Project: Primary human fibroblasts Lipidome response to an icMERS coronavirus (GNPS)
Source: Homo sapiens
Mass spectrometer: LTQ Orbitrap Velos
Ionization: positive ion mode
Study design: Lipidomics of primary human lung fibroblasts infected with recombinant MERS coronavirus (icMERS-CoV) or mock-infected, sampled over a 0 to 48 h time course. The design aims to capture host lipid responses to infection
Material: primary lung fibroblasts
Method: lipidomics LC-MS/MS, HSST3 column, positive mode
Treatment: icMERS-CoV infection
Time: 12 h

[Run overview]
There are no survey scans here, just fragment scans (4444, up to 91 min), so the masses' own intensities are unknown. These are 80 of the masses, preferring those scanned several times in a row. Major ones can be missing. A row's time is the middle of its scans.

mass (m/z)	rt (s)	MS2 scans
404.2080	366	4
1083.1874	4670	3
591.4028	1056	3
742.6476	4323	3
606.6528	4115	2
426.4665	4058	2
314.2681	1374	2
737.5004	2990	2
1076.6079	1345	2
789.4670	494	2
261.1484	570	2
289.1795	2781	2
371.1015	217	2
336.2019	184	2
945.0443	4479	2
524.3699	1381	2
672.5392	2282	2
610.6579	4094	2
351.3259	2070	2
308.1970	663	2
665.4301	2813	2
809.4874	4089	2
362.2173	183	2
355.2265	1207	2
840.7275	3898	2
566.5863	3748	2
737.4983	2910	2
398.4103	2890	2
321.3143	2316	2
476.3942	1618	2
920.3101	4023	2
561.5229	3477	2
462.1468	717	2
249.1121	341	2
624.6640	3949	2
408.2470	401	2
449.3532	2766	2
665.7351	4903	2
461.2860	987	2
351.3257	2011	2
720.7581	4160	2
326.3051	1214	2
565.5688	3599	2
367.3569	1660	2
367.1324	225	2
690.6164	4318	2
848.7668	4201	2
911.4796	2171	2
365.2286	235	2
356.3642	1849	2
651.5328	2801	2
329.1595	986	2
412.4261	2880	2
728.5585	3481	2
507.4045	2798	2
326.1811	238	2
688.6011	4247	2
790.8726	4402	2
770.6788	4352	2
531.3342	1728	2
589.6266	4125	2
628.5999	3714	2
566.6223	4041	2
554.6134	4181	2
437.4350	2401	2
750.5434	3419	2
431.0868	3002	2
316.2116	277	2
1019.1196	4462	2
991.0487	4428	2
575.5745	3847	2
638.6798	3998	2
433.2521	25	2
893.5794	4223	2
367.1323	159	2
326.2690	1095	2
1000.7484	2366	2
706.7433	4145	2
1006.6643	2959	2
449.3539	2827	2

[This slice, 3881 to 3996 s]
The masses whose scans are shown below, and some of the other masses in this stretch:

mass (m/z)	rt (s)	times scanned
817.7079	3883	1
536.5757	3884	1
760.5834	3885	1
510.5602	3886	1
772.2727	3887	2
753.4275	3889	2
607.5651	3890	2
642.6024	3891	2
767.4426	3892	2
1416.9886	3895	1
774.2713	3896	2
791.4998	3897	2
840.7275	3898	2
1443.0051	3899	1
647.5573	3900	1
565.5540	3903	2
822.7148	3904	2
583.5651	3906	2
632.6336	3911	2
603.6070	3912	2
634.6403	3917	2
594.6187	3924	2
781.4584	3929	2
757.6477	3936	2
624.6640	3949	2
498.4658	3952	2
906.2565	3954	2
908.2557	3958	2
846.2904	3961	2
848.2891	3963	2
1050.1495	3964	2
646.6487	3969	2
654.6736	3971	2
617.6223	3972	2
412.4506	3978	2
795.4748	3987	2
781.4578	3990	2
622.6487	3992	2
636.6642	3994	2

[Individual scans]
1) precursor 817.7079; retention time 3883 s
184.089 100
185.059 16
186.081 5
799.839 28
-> A weak lead: SM 42:0;O2, C47H97N2O6P, [M+H]+. This scan alone may not settle the call.
Assigned peaks: m/z 185.059 C12H9O2+

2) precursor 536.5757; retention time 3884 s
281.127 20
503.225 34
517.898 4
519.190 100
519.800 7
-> Best ion formula, uncertain: C36H74NO+. This scan alone may not settle the call.

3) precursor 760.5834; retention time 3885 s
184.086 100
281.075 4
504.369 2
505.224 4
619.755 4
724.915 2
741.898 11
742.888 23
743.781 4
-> Best ion formula, uncertain: C42H83NO8P+. Likely class: Glycerophospholipids.

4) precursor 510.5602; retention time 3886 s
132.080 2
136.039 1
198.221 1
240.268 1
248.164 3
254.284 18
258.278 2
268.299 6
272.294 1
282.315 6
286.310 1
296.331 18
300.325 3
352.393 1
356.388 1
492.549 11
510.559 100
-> Likely formula C34H71NO ([M+H]+, ion C34H72NO+). Likely class: Organonitrogen compounds.
Assigned peaks: m/z 254.284 C17H36N+; m/z 258.278 C16H36NO+; m/z 268.299 C18H38N+; m/z 272.294 C17H38NO+; m/z 282.315 C19H40N+; m/z 296.331 C20H42N+; m/z 300.325 C19H42NO+; m/z 352.393 C24H50N+; m/z 492.549 C34H70N+ (loss of H2O); m/z 510.559 C34H72NO+ precursor

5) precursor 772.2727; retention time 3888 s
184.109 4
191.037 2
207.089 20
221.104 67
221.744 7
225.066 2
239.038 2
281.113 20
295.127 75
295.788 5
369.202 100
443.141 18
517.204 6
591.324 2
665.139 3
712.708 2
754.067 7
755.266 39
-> Reads as siloxane background ion. This scan alone may not settle the call.

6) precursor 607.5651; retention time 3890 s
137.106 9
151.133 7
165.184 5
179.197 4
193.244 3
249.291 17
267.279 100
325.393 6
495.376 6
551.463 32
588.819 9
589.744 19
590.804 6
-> Composition C39H75O4+; not identified further. This scan alone may not settle the call.

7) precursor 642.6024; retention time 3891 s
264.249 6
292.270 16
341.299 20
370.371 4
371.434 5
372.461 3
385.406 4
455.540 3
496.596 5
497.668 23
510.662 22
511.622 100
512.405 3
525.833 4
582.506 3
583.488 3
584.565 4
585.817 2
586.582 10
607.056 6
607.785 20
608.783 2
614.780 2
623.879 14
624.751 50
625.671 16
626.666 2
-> Best ion formula, uncertain: C39H80NO5+.

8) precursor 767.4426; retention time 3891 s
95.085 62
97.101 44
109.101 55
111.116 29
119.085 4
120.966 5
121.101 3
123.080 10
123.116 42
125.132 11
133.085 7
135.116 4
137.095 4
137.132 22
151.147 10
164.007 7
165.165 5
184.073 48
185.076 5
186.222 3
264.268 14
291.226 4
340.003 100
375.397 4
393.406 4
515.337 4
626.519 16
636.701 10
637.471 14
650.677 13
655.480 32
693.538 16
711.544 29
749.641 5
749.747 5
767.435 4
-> Low-mass fragments fit 151.147 C11H19+, 137.132 C10H17+, 125.132 C9H17+, 123.116 C9H15+, 111.116 C8H15+, 109.101 C8H13+, 97.101 C7H13+, 95.085 C7H11+.

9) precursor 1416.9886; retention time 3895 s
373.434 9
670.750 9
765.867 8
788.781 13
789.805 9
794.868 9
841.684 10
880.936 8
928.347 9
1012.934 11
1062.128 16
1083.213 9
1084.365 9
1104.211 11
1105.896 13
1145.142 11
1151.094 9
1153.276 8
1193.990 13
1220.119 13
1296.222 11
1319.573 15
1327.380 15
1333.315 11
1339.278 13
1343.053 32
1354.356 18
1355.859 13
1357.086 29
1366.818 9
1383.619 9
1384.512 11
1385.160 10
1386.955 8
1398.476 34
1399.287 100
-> Best ion formula, uncertain: C77H144NO17P2+. Some main peaks are unassigned, so the spectrum may be mixed.

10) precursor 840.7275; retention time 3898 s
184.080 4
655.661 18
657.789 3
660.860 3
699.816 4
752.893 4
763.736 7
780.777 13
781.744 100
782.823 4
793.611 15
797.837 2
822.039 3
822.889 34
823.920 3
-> Best ion formula, uncertain: C50H98NO8+. Some main peaks are unassigned, so the spectrum may be mixed.

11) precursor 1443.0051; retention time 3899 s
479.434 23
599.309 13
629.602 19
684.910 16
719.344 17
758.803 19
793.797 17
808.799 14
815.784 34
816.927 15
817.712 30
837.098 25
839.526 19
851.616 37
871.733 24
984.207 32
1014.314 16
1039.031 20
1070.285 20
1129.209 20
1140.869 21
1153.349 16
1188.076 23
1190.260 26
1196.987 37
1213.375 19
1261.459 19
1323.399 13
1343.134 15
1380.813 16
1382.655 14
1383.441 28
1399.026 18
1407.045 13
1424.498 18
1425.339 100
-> Best ion formula, uncertain: C79H146NO17P2+. Some main peaks are unassigned, so the spectrum may be mixed.

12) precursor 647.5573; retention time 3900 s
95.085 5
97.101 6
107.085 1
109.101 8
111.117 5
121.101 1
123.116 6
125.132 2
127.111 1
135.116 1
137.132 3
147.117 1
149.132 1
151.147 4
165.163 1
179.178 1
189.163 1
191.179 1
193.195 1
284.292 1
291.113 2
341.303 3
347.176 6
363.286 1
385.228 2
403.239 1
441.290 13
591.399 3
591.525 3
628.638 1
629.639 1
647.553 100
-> Best ion formula, uncertain: C39H76NaO5+. Another ion of the same compound would help confirm this.
Assigned peaks: m/z 95.085 C7H11+; m/z 97.101 C7H13+; m/z 107.085 C8H11+; m/z 109.101 C8H13+; m/z 111.117 C8H15+; m/z 121.101 C9H13+; m/z 123.116 C9H15+; m/z 125.132 C9H17+; m/z 127.111 C8H15O+; m/z 135.116 C10H15+; m/z 137.132 C10H17+; m/z 147.117 C11H15+; m/z 149.132 C11H17+; m/z 151.147 C11H19+; m/z 165.163 C12H21+; m/z 179.178 C13H23+; m/z 189.163 C14H21+; m/z 191.179 C14H23+; m/z 341.303 C21H41O3+; m/z 363.286 C21H40NaO3+; m/z 647.553 C39H76NaO5+ precursor

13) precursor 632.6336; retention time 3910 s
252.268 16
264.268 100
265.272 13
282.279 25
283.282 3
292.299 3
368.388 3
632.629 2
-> The fragments point to ceramide: Cer 18:1;O2/24:0, C42H83NO3, [M+H-H2O]+. Double-bond positions are not determined.
Assigned peaks: m/z 252.268 C17H34N+; m/z 264.268 C18H34N+; m/z 282.279 C18H36NO+; m/z 632.629 C42H82NO2+ precursor

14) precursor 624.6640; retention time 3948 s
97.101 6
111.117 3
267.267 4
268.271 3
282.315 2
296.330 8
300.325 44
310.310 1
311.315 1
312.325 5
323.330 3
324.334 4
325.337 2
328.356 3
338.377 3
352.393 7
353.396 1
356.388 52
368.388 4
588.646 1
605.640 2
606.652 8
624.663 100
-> Formula only (level 4): C41H85NO2, [M+H]+.
Assigned peaks: m/z 97.101 C7H13+; m/z 111.117 C8H15+; m/z 267.267 C18H35O+; m/z 296.330 C20H42N+; m/z 300.325 C19H42NO+; m/z 312.325 C20H42NO+; m/z 323.330 C22H43O+; m/z 328.356 C21H46NO+; m/z 338.377 C23H48N+; m/z 352.393 C24H50N+; m/z 356.388 C23H50NO+; m/z 368.388 C24H50NO+; m/z 606.652 C41H84NO+ (loss of H2O); m/z 624.663 C41H86NO2+ precursor

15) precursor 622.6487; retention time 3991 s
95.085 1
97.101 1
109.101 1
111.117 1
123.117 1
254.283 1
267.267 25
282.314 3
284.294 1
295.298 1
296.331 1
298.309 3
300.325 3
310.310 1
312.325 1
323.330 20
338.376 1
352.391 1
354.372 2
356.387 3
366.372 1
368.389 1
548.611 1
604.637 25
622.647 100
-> Likely formula C41H83NO2 ([M+H]+, ion C41H84NO2+).
Assigned peaks: m/z 95.085 C7H11+; m/z 109.101 C8H13+; m/z 254.283 C17H36N+; m/z 267.267 C18H35O+; m/z 282.314 C19H40N+; m/z 295.298 C20H39O+; m/z 296.331 C20H42N+; m/z 298.309 C19H40NO+; m/z 300.325 C19H42NO+; m/z 310.310 C20H40NO+; m/z 323.330 C22H43O+; m/z 338.376 C23H48N+; m/z 352.391 C24H50N+; m/z 354.372 C23H48NO+; m/z 356.387 C23H50NO+; m/z 366.372 C24H48NO+; m/z 604.637 C41H82NO+ (loss of H2O); m/z 622.647 C41H84NO2+ precursor

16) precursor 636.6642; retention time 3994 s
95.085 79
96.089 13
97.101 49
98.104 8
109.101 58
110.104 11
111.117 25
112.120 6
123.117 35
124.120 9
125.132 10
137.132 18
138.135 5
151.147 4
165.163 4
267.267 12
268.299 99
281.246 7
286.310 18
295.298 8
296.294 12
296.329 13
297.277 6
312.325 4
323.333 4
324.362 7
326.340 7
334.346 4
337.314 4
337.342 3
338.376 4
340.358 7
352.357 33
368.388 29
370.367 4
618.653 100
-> Composition C42H86NO2+; not identified further.
Assigned peaks: m/z 95.085 C7H11+; m/z 97.101 C7H13+; m/z 109.101 C8H13+; m/z 111.117 C8H15+; m/z 123.117 C9H15+; m/z 125.132 C9H17+; m/z 137.132 C10H17+; m/z 151.147 C11H19+; m/z 165.163 C12H21+; m/z 267.267 C18H35O+; m/z 268.299 C18H38N+; m/z 281.246 C18H33O2+; m/z 286.310 C18H40NO+; m/z 295.298 C20H39O+; m/z 296.294 C19H38NO+; m/z 296.329 C20H42N+; m/z 297.277 C19H37O2+; m/z 312.325 C20H42NO+; m/z 324.362 C22H46N+; m/z 326.340 C21H44NO+; m/z 340.358 C22H46NO+; m/z 352.357 C23H46NO+; m/z 368.388 C24H50NO+; m/z 370.367 C23H48NO2+; m/z 618.653 C42H84NO+ (loss of H2O)

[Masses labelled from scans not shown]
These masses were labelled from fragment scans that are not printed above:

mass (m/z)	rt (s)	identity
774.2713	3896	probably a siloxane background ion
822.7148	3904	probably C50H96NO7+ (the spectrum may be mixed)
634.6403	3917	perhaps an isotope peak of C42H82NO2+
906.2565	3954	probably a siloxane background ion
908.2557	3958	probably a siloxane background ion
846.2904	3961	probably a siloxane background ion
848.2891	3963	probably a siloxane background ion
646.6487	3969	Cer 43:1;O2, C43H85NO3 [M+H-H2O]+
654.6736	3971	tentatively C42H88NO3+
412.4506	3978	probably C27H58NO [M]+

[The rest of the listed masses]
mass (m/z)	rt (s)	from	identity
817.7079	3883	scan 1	tentatively SM 42:0;O2, C47H97N2O6P [M+H]+
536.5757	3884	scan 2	tentatively C36H74NO+
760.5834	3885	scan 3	tentatively C42H83NO8P+
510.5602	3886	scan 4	probably C34H71NO [M+H]+
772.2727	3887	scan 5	probably a siloxane background ion
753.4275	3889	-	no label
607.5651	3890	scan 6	probably C39H75O4+
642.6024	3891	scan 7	tentatively C39H80NO5+
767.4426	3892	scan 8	no label
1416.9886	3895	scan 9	tentatively C77H144NO17P2+ (the spectrum may be mixed)
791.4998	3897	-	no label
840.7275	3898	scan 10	tentatively C50H98NO8+ (the spectrum may be mixed)
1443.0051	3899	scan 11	tentatively C79H146NO17P2+ (the spectrum may be mixed)
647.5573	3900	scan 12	tentatively C39H76NaO5+
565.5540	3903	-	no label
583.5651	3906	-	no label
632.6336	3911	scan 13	Cer 18:1;O2/24:0, C42H83NO3 [M+H-H2O]+
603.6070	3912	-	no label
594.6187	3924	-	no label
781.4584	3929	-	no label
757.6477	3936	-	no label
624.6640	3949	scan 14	probably C41H85NO2 [M+H]+
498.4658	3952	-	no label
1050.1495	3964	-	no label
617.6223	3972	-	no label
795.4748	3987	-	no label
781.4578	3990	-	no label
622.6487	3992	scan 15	probably C41H83NO2 [M+H]+
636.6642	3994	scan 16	C42H86NO2+